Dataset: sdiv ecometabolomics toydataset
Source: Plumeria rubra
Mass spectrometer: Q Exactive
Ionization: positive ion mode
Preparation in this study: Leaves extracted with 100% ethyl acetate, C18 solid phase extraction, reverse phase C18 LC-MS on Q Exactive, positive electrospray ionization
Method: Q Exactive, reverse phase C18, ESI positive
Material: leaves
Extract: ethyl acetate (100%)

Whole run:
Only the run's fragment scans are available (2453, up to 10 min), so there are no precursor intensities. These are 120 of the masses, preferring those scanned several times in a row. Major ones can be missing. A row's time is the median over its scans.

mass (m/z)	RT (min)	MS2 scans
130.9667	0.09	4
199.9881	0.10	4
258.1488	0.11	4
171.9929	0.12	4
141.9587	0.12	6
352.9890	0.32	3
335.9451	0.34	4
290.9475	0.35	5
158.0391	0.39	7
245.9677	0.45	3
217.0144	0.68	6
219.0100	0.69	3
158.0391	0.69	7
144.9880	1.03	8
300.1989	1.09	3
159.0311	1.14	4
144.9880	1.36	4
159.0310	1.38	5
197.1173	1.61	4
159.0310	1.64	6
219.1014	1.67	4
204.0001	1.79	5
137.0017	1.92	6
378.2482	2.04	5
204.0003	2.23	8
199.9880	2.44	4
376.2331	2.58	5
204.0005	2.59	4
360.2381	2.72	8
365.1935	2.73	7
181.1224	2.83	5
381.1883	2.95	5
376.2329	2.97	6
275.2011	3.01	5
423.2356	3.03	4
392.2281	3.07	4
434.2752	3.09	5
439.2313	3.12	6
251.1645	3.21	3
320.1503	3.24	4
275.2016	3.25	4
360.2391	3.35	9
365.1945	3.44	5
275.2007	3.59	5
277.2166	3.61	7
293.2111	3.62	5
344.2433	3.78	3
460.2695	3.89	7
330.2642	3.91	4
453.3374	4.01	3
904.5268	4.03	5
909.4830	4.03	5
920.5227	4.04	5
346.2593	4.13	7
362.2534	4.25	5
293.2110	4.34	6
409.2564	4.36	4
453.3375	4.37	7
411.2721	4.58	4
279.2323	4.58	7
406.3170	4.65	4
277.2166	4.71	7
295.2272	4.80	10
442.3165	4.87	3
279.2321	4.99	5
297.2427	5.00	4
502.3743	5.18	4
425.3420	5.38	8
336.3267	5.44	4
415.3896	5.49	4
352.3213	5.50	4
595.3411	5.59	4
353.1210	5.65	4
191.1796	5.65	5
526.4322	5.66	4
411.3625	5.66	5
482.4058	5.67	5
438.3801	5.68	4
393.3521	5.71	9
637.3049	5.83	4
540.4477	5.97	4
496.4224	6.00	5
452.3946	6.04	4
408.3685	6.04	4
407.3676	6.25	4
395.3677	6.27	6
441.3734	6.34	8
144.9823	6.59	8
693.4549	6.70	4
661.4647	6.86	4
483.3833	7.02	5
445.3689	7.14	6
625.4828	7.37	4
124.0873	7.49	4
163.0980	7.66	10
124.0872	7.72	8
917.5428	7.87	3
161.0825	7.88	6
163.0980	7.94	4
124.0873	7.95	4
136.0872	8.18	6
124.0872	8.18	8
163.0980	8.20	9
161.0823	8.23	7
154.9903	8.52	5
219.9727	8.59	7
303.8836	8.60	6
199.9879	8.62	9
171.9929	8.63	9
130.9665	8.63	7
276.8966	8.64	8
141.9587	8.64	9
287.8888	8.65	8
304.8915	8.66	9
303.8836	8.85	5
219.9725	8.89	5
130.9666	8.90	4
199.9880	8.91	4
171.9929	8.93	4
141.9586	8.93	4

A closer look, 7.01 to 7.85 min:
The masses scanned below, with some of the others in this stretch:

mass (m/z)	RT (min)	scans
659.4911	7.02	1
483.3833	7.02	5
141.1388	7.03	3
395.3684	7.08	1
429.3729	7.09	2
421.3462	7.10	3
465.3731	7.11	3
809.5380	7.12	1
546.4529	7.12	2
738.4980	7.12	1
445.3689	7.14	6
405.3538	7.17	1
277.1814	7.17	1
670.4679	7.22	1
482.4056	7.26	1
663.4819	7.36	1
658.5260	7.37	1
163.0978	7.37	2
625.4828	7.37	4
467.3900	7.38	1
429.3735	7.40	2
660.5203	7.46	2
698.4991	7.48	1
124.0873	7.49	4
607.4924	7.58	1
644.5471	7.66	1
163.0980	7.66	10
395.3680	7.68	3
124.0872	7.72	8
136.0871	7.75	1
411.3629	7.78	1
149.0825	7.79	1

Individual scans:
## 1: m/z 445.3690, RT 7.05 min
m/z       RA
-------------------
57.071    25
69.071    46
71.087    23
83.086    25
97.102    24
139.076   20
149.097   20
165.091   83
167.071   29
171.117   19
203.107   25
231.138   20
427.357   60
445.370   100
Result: Composition C29H49O3+; not identified further. Class: Prenol lipids.
Fragment ions:
- m/z 57.071 C4H9+
- m/z 69.071 C5H9+
- m/z 71.087 C5H11+
- m/z 83.086 C6H11+
- m/z 97.102 C7H13+
- m/z 139.076 C8H11O2+
- m/z 149.097 C10H13O+
- m/z 165.091 C10H13O2+
- m/z 167.071 C9H11O3+
- m/z 171.117 C13H15+
- m/z 203.107 C13H15O2+
- m/z 231.138 C15H19O2+
- m/z 427.357 C29H47O2+ loss of H2O
- m/z 445.370 C29H49O3+ precursor

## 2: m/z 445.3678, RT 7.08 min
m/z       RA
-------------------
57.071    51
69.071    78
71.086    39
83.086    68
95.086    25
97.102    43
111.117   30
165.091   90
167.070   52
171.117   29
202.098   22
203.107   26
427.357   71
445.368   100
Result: Composition C29H49O3+; not identified further. Class: Prenol lipids.
Fragment ions:
- m/z 57.071 C4H9+
- m/z 69.071 C5H9+
- m/z 71.086 C5H11+
- m/z 83.086 C6H11+
- m/z 95.086 C7H11+
- m/z 97.102 C7H13+
- m/z 111.117 C8H15+
- m/z 165.091 C10H13O2+
- m/z 167.070 C9H11O3+
- m/z 171.117 C13H15+
- m/z 203.107 C13H15O2+
- m/z 427.357 C29H47O2+ loss of H2O
- m/z 445.368 C29H49O3+ precursor

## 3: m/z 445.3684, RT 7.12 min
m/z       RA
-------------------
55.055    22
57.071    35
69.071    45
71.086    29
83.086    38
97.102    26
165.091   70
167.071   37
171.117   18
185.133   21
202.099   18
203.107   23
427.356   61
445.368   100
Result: Composition C29H49O3+; not identified further. Class: Prenol lipids.
Fragment ions:
- m/z 55.055 C4H7+
- m/z 57.071 C4H9+
- m/z 69.071 C5H9+
- m/z 71.086 C5H11+
- m/z 83.086 C6H11+
- m/z 97.102 C7H13+
- m/z 165.091 C10H13O2+
- m/z 167.071 C9H11O3+
- m/z 171.117 C13H15+
- m/z 185.133 C14H17+
- m/z 202.099 C13H14O2+•
- m/z 203.107 C13H15O2+
- m/z 427.356 C29H47O2+ loss of H2O
- m/z 445.368 C29H49O3+ precursor

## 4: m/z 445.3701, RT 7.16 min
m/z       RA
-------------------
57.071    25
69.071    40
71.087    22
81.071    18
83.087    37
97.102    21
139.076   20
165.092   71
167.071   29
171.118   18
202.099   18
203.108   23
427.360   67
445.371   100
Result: Composition C29H49O3+; not identified further. Class: Prenol lipids.
Fragment ions:
- m/z 81.071 C6H9+
- m/z 83.087 C6H11+
- m/z 97.102 C7H13+
- m/z 139.076 C8H11O2+
- m/z 165.092 C10H13O2+
- m/z 167.071 C9H11O3+
- m/z 171.118 C13H15+
- m/z 202.099 C13H14O2+•
- m/z 203.108 C13H15O2+
- m/z 427.360 C29H47O2+ loss of H2O
- m/z 445.371 C29H49O3+ precursor

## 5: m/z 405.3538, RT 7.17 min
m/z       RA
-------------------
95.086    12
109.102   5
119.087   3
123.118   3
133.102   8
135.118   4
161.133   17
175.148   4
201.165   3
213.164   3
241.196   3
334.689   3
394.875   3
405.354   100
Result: Tentative composition C30H45+. A better scan would help confirm this.
Fragment ions:
- m/z 95.086 C7H11+
- m/z 109.102 C8H13+
- m/z 119.087 C9H11+
- m/z 133.102 C10H13+
- m/z 135.118 C10H15+
- m/z 161.133 C12H17+
- m/z 175.148 C13H19+
- m/z 201.165 C15H21+
- m/z 213.164 C16H21+
- m/z 241.196 C18H25+
- m/z 405.354 C30H45+ precursor

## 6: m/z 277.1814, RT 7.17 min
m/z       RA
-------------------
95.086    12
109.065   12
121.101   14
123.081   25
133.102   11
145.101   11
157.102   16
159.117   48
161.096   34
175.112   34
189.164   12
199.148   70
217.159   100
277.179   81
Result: Composition C17H25O3+; not identified further.
Fragment ions:
- m/z 95.086 C7H11+
- m/z 109.065 C7H9O+
- m/z 121.101 C9H13+
- m/z 123.081 C8H11O+
- m/z 133.102 C10H13+
- m/z 145.101 C11H13+
- m/z 157.102 C12H13+
- m/z 159.117 C12H15+
- m/z 161.096 C11H13O+
- m/z 175.112 C12H15O+
- m/z 189.164 C14H21+ loss of C3H4O3
- m/z 199.148 C15H19+ loss of C2H6O3
- m/z 217.159 C15H21O+ loss of C2H4O2
- m/z 277.179 C17H25O3+ precursor

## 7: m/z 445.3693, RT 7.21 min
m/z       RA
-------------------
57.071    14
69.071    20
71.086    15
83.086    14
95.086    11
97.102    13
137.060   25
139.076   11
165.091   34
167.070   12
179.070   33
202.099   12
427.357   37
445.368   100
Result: Composition C29H49O3+; not identified further.
Fragment ions:
- m/z 57.071 C4H9+
- m/z 69.071 C5H9+
- m/z 71.086 C5H11+
- m/z 83.086 C6H11+
- m/z 95.086 C7H11+
- m/z 97.102 C7H13+
- m/z 137.060 C8H9O2+
- m/z 139.076 C8H11O2+
- m/z 165.091 C10H13O2+
- m/z 167.070 C9H11O3+
- m/z 179.070 C10H11O3+
- m/z 202.099 C13H14O2+•
- m/z 427.357 C29H47O2+ loss of H2O
- m/z 445.368 C29H49O3+ precursor

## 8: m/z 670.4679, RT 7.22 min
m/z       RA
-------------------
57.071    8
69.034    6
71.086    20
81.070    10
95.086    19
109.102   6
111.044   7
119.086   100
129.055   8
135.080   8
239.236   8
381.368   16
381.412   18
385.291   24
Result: Likely formula C40H60O7 ([M+NH4]+, ion C40H64NO7+).
Fragment ions:
- m/z 57.071 C4H9+
- m/z 69.034 C4H5O+
- m/z 71.086 C5H11+
- m/z 81.070 C6H9+
- m/z 95.086 C7H11+
- m/z 109.102 C8H13+
- m/z 111.044 C6H7O2+
- m/z 119.086 C9H11+
- m/z 129.055 C6H9O3+
- m/z 135.080 C9H11O+

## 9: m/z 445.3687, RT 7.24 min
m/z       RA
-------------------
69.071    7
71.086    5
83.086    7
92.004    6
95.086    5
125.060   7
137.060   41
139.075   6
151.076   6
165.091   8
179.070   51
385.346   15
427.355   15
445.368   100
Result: Composition C29H49O3+; not identified further. Class: Prenol lipids.
Fragment ions:
- m/z 69.071 C5H9+
- m/z 71.086 C5H11+
- m/z 83.086 C6H11+
- m/z 95.086 C7H11+
- m/z 125.060 C7H9O2+
- m/z 137.060 C8H9O2+
- m/z 139.075 C8H11O2+
- m/z 151.076 C9H11O2+
- m/z 165.091 C10H13O2+
- m/z 179.070 C10H11O3+
- m/z 385.346 C27H45O+ loss of C2H4O2
- m/z 427.355 C29H47O2+ loss of H2O
- m/z 445.368 C29H49O3+ precursor

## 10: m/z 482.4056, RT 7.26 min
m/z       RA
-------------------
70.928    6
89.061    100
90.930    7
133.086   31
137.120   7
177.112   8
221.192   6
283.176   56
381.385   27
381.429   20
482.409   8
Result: Likely formula C25H52O7 ([M+NH4]+, ion C25H56NO7+). Class: Organooxygen compounds.
Chance of each structure for C25H52O7 [M+NH4]+:
- 28% CCCCCCCCCCCCCOCCOCCOCCOCCOCCOCCO
- 6% CCCCCCCCCCCC(C)OCCOCCOCCOCCOCCOCCO (in silico)
- 66% something else
Fragment ions:
- m/z 221.192 C15H25O+
- m/z 283.176 C12H27O7+
- m/z 482.409 C25H56NO7+ precursor

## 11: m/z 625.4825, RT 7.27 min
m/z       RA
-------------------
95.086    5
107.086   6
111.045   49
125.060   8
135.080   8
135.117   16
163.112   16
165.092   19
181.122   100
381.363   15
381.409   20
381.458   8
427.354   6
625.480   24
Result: Likely formula C40H64O5 ([M+H]+, ion C40H65O5+). Class: Prenol lipids.
Fragment ions:
- m/z 95.086 C7H11+
- m/z 107.086 C8H11+
- m/z 111.045 C6H7O2+
- m/z 125.060 C7H9O2+
- m/z 135.080 C9H11O+
- m/z 135.117 C10H15+
- m/z 163.112 C11H15O+
- m/z 165.092 C10H13O2+
- m/z 181.122 C11H17O2+
- m/z 381.409 C26H53O+
- m/z 625.480 C40H65O5+ precursor

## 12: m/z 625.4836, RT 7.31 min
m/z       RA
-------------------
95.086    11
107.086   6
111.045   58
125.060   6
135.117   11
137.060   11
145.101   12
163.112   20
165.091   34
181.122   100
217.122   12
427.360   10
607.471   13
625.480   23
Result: Likely formula C40H64O5 ([M+H]+, ion C40H65O5+). Class: Prenol lipids.
Fragment ions:
- m/z 95.086 C7H11+
- m/z 107.086 C8H11+
- m/z 111.045 C6H7O2+
- m/z 125.060 C7H9O2+
- m/z 135.117 C10H15+
- m/z 137.060 C8H9O2+
- m/z 145.101 C11H13+
- m/z 163.112 C11H15O+
- m/z 165.091 C10H13O2+
- m/z 181.122 C11H17O2+
- m/z 217.122 C14H17O2+
- m/z 427.360 C29H47O2+
- m/z 607.471 C40H63O4+ loss of H2O
- m/z 625.480 C40H65O5+ precursor

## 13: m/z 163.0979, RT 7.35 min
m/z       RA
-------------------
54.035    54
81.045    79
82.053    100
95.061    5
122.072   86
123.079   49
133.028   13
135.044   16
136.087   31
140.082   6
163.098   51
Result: Composition C8H11N4+; not identified further.
Fragment ions:
- m/z 54.035 C3H4N+
- m/z 81.045 C4H5N2+ loss of C4H6N2
- m/z 95.061 C5H7N2+ loss of C3H4N2
- m/z 122.072 C6H8N3+ loss of C2H3N
- m/z 123.079 C6H9N3+•
- m/z 136.087 C7H10N3+ loss of HCN
- m/z 163.098 C8H11N4+ precursor

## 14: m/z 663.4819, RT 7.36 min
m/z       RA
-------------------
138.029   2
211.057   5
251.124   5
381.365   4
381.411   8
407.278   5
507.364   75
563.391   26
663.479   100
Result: Tentative composition C37H68NaO8+. Another ion of the same compound would help confirm this.
Fragment ions:
- m/z 211.057 C8H12NaO5+
- m/z 381.411 C26H53O+
- m/z 507.364 C28H52NaO6+
- m/z 563.391 C31H56NaO7+
- m/z 663.479 C37H68NaO8+ precursor

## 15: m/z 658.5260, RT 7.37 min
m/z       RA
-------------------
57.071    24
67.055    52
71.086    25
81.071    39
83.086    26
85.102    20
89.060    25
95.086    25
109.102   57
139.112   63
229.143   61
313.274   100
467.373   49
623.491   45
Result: Tentative composition C37H72NO8+.
Fragment ions:
- m/z 57.071 C4H9+
- m/z 67.055 C5H7+
- m/z 71.086 C5H11+
- m/z 81.071 C6H9+
- m/z 83.086 C6H11+
- m/z 85.102 C6H13+
- m/z 95.086 C7H11+
- m/z 109.102 C8H13+
- m/z 139.112 C9H15O+
- m/z 229.143 C12H21O4+
- m/z 313.274 C19H37O3+
- m/z 467.373 C28H51O5+
- m/z 623.491 C37H67O7+ loss of H2O + NH3

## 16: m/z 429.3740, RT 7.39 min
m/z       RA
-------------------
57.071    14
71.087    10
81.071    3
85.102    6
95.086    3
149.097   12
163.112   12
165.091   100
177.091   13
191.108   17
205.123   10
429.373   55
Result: Composition C29H49O2+; not identified further. Class: Prenol lipids.
Chance of each structure:
- 12% Cc1c(C)c2c(c(C)c1O)C=CC(C)(CCCC(C)CCCC(C)CCCC(C)C)O2 as [M+H]+
- 9% Tocopherylquinone, CC1=C(C)C(=O)C(CCC(C)(O)CCCC(C)CCCC(C)CCCC(C)C)=C(C)C1=O as [M+H-H2O]+
- 4% Cc1c(C)c2c(c(C)c1O)CCC(C)(CCCC(C)CCCC(C)CCCC(C)(C)O)O2 as [M+H-H2O]+
- 3% 13-hydroxy-alpha-tocopherol, Cc1c(C)c2c(c(C)c1O)CCC(C)(CCCC(C)CCCC(C)CCCC(C)CO)O2 as [M+H-H2O]+
- 72% something else
Fragment ions:
- m/z 57.071 C4H9+
- m/z 71.087 C5H11+
- m/z 85.102 C6H13+
- m/z 149.097 C10H13O+
- m/z 163.112 C11H15O+
- m/z 165.091 C10H13O2+
- m/z 177.091 C11H13O2+
- m/z 191.108 C12H15O2+
- m/z 205.123 C13H17O2+
- m/z 429.373 C29H49O2+ precursor

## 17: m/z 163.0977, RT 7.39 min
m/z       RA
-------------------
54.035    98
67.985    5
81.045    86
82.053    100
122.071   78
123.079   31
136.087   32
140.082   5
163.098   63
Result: Composition C8H11N4+; not identified further.
Fragment ions:
- m/z 54.035 C3H4N+
- m/z 81.045 C4H5N2+ loss of C4H6N2
- m/z 122.071 C6H8N3+ loss of C2H3N
- m/z 123.079 C6H9N3+•
- m/z 136.087 C7H10N3+ loss of HCN
- m/z 163.098 C8H11N4+ precursor

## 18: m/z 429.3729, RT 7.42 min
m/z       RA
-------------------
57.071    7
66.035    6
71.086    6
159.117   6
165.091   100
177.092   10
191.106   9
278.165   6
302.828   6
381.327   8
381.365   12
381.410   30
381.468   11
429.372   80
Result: Tentative composition C29H49O2+.
Fragment ions:
- m/z 57.071 C4H9+
- m/z 71.086 C5H11+
- m/z 159.117 C12H15+
- m/z 165.091 C10H13O2+
- m/z 177.092 C11H13O2+
- m/z 191.106 C12H15O2+
- m/z 429.372 C29H49O2+ precursor

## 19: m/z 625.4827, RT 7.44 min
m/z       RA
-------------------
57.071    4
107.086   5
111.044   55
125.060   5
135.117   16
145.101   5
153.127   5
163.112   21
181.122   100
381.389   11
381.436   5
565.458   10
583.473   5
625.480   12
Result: Tentative composition C40H65O5+.
Fragment ions:
- m/z 57.071 C4H9+
- m/z 107.086 C8H11+
- m/z 111.044 C6H7O2+
- m/z 125.060 C7H9O2+
- m/z 135.117 C10H15+
- m/z 145.101 C11H13+
- m/z 153.127 C10H17O+
- m/z 163.112 C11H15O+
- m/z 181.122 C11H17O2+
- m/z 583.473 C38H63O4+ loss of C2H2O
- m/z 625.480 C40H65O5+ precursor

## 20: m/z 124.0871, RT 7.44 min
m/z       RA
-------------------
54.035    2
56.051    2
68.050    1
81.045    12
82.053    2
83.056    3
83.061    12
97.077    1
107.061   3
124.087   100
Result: Composition C6H10N3+; not identified further.
Fragment ions:
- m/z 54.035 C3H4N+ loss of C3H6N2
- m/z 56.051 C3H6N+ loss of C3H4N2
- m/z 68.050 C4H6N+ loss of C2H4N2
- m/z 81.045 C4H5N2+ loss of C2H5N
- m/z 83.061 C4H7N2+ loss of C2H3N
- m/z 97.077 C5H9N2+ loss of HCN
- m/z 107.061 C6H7N2+ loss of NH3
- m/z 124.087 C6H10N3+ precursor

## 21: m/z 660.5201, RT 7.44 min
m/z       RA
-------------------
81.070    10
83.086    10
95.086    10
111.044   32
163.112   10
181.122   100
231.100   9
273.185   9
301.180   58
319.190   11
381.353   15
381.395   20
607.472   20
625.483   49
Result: Tentative composition C40H70NO6+.
Chance of each structure for C40H66O6 [M+NH4]+:
- 11% Cc1c(C)c2c(c(C)c1OCC(=O)CC(CCC(=O)C(C)C)C(=O)O)CCC(C)(CCCC(C)CCCC(C)CCCC(C)C)O2
- 89% something else
Fragment ions:
- m/z 81.070 C6H9+
- m/z 83.086 C6H11+
- m/z 95.086 C7H11+
- m/z 111.044 C6H7O2+
- m/z 163.112 C11H15O+
- m/z 181.122 C11H17O2+
- m/z 273.185 C18H25O2+
- m/z 301.180 C19H25O3+
- m/z 319.190 C19H27O4+
- m/z 381.353 C28H45+
- m/z 607.472 C40H63O4+ loss of 2 H2O + NH3
- m/z 625.483 C40H65O5+ loss of H2O + NH3

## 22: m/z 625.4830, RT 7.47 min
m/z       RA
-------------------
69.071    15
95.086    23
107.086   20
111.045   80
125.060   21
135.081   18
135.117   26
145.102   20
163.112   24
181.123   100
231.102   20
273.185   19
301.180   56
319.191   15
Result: Tentative composition C40H65O5+. A better scan would help confirm this.
Fragment ions:
- m/z 69.071 C5H9+
- m/z 95.086 C7H11+
- m/z 107.086 C8H11+
- m/z 111.045 C6H7O2+
- m/z 125.060 C7H9O2+
- m/z 135.081 C9H11O+
- m/z 135.117 C10H15+
- m/z 145.102 C11H13+
- m/z 163.112 C11H15O+
- m/z 181.123 C11H17O2+
- m/z 231.102 C14H15O3+
- m/z 273.185 C18H25O2+
- m/z 301.180 C19H25O3+
- m/z 319.191 C19H27O4+

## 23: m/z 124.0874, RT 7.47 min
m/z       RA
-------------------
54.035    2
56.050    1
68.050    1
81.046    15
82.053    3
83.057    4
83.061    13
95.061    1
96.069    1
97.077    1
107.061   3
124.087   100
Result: Composition C6H10N3+; not identified further.
Fragment ions:
- m/z 54.035 C3H4N+ loss of C3H6N2
- m/z 56.050 C3H6N+ loss of C3H4N2
- m/z 68.050 C4H6N+ loss of C2H4N2
- m/z 81.046 C4H5N2+ loss of C2H5N
- m/z 83.061 C4H7N2+ loss of C2H3N
- m/z 95.061 C5H7N2+ loss of CH3N
- m/z 97.077 C5H9N2+ loss of HCN
- m/z 107.061 C6H7N2+ loss of NH3
- m/z 124.087 C6H10N3+ precursor

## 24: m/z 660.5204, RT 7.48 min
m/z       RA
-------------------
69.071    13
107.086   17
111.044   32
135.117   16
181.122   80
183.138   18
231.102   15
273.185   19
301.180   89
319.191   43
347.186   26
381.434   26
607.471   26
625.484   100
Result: Tentative composition C40H70NO6+.
Fragment ions:
- m/z 69.071 C5H9+
- m/z 107.086 C8H11+
- m/z 111.044 C6H7O2+
- m/z 135.117 C10H15+
- m/z 181.122 C11H17O2+
- m/z 183.138 C11H19O2+
- m/z 231.102 C14H15O3+
- m/z 273.185 C18H25O2+
- m/z 301.180 C19H25O3+
- m/z 319.191 C19H27O4+
- m/z 347.186 C20H27O5+
- m/z 607.471 C40H63O4+ loss of 2 H2O + NH3
- m/z 625.484 C40H65O5+ loss of H2O + NH3

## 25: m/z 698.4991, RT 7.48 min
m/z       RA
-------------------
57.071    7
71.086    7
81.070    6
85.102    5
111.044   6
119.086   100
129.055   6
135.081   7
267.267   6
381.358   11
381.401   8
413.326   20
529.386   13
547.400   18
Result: Tentative composition C42H68NO7+.
Chance of each structure for C42H64O7 [M+NH4]+:
- 33% CCCCCCCCCCCCCCCCCC(=O)OCC(O)C1OC(c2ccc(C)c(C)c2)OC2COC(c3ccc(C)c(C)c3)OC21
- 67% something else
Fragment ions:
- m/z 57.071 C4H9+
- m/z 71.086 C5H11+
- m/z 81.070 C6H9+
- m/z 85.102 C6H13+
- m/z 111.044 C6H7O2+
- m/z 119.086 C9H11+
- m/z 129.055 C6H9O3+
- m/z 135.081 C9H11O+
- m/z 413.326 C24H45O5+
- m/z 547.400 C33H55O6+

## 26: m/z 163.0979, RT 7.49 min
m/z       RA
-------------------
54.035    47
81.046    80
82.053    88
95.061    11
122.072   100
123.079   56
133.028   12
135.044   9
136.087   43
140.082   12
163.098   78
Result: Composition C8H11N4+; not identified further.
Fragment ions:
- m/z 54.035 C3H4N+
- m/z 81.046 C4H5N2+ loss of C4H6N2
- m/z 95.061 C5H7N2+ loss of C3H4N2
- m/z 122.072 C6H8N3+ loss of C2H3N
- m/z 123.079 C6H9N3+•
- m/z 136.087 C7H10N3+ loss of HCN
- m/z 163.098 C8H11N4+ precursor

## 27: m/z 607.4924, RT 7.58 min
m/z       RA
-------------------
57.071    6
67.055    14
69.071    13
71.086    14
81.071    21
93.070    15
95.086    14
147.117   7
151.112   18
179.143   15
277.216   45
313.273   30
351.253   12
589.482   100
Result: Tentative composition C37H67O6+.
Fragment ions:
- m/z 57.071 C4H9+
- m/z 67.055 C5H7+
- m/z 69.071 C5H9+
- m/z 71.086 C5H11+
- m/z 81.071 C6H9+
- m/z 93.070 C7H9+
- m/z 95.086 C7H11+
- m/z 147.117 C11H15+
- m/z 151.112 C10H15O+
- m/z 179.143 C12H19O+
- m/z 277.216 C18H29O2+
- m/z 313.273 C19H37O3+
- m/z 351.253 C21H35O4+
- m/z 589.482 C37H65O5+ loss of H2O

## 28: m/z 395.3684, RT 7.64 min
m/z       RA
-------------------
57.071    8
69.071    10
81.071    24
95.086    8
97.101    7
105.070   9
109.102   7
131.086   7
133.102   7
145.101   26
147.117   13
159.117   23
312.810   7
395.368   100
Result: Likely formula C29H50O2 ([M+H-2H2O]+, ion C29H47+). Class: Steroids and steroid derivatives.
Fragment ions:
- m/z 57.071 C4H9+
- m/z 69.071 C5H9+
- m/z 81.071 C6H9+
- m/z 95.086 C7H11+
- m/z 97.101 C7H13+
- m/z 105.070 C8H9+
- m/z 109.102 C8H13+
- m/z 131.086 C10H11+
- m/z 133.102 C10H13+
- m/z 145.101 C11H13+
- m/z 147.117 C11H15+
- m/z 159.117 C12H15+
- m/z 395.368 C29H47+ precursor

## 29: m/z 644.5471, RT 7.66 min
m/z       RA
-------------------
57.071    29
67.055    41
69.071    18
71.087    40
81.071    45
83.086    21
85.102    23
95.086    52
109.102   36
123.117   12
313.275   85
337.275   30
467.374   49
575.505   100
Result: Composition C37H74NO7+; not identified further.
Fragment ions:
- m/z 67.055 C5H7+
- m/z 69.071 C5H9+
- m/z 71.087 C5H11+
- m/z 81.071 C6H9+
- m/z 83.086 C6H11+
- m/z 85.102 C6H13+
- m/z 95.086 C7H11+
- m/z 109.102 C8H13+
- m/z 123.117 C9H15+
- m/z 313.275 C19H37O3+
- m/z 337.275 C21H37O3+

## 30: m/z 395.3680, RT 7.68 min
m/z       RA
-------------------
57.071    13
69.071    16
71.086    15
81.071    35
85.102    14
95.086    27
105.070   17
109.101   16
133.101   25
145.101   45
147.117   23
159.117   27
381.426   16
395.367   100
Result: Likely formula C29H50O2 ([M+H-2H2O]+, ion C29H47+). Class: Steroids and steroid derivatives.
Fragment ions:
- m/z 57.071 C4H9+
- m/z 69.071 C5H9+
- m/z 71.086 C5H11+
- m/z 81.071 C6H9+
- m/z 85.102 C6H13+
- m/z 95.086 C7H11+
- m/z 105.070 C8H9+
- m/z 109.101 C8H13+
- m/z 133.101 C10H13+
- m/z 145.101 C11H13+
- m/z 147.117 C11H15+
- m/z 159.117 C12H15+
- m/z 395.367 C29H47+ precursor

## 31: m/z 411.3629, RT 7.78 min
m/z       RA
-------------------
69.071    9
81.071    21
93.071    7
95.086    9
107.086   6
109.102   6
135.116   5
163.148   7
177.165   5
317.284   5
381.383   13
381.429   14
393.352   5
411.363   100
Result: Tentative composition C29H47O+.
Chance of each structure for C29H46O [M+H]+:
- 13% 4alpha-methyl-5alpha-ergosta-8,14,24(28)-trien-3beta-ol, C=C(CCC(C)C1CC=C2C3=C(CCC21C)C1(C)CCC(O)C(C)C1CC3)C(C)C
- 9% CCC(C=CC(C)C1CCC2C3CC(=O)C45CC4CCC5(C)C3CCC12C)C(C)C
- 5% CC1=C(C(C)C)C1CC(C)C1CCC2C3CC=C4CC(O)CCC4(C)C3CCC12C
- 73% something else
Fragment ions:
- m/z 69.071 C5H9+
- m/z 81.071 C6H9+
- m/z 93.071 C7H9+
- m/z 95.086 C7H11+
- m/z 107.086 C8H11+
- m/z 109.102 C8H13+
- m/z 135.116 C10H15+
- m/z 163.148 C12H19+
- m/z 177.165 C13H21+
- m/z 317.284 C22H37O+ loss of C7H10
- m/z 393.352 C29H45+ loss of H2O
- m/z 411.363 C29H47O+ precursor

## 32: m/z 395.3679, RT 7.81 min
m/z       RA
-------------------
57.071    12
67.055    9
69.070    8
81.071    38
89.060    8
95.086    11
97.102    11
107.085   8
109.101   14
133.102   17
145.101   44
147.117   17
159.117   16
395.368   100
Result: Likely formula C29H50O2 ([M+H-2H2O]+, ion C29H47+). Class: Steroids and steroid derivatives.
Fragment ions:
- m/z 57.071 C4H9+
- m/z 67.055 C5H7+
- m/z 69.070 C5H9+
- m/z 81.071 C6H9+
- m/z 95.086 C7H11+
- m/z 97.102 C7H13+
- m/z 107.085 C8H11+
- m/z 109.101 C8H13+
- m/z 133.102 C10H13+
- m/z 145.101 C11H13+
- m/z 147.117 C11H15+
- m/z 159.117 C12H15+
- m/z 395.368 C29H47+ precursor

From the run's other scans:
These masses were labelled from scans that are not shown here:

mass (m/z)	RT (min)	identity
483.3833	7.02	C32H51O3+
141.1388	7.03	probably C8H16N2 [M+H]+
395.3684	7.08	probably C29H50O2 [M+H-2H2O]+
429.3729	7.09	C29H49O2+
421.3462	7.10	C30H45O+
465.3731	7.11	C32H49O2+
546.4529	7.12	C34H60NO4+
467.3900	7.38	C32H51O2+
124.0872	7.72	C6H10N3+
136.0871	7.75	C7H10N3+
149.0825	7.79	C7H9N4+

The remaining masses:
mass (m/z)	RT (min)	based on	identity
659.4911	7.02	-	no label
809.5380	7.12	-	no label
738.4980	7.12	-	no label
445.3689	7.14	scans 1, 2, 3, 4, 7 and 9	C29H49O3+
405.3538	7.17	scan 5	tentatively C30H45+
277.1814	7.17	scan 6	C17H25O3+
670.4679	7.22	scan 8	probably C40H60O7 [M+NH4]+
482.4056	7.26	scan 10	probably C25H52O7 [M+NH4]+
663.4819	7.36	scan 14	tentatively C37H68NaO8+
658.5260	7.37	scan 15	tentatively C37H72NO8+
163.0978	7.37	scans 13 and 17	C8H11N4+
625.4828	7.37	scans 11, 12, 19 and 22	probably C40H64O5 [M+H]+
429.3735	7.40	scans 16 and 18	C29H49O2+
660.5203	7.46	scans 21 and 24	tentatively C40H70NO6+
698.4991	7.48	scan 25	tentatively C42H68NO7+
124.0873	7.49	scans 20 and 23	C6H10N3+
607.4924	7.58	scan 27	tentatively C37H67O6+
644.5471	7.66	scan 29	C37H74NO7+
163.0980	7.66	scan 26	C8H11N4+
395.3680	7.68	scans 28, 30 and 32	probably C29H50O2 [M+H-2H2O]+
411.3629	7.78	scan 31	tentatively C29H47O+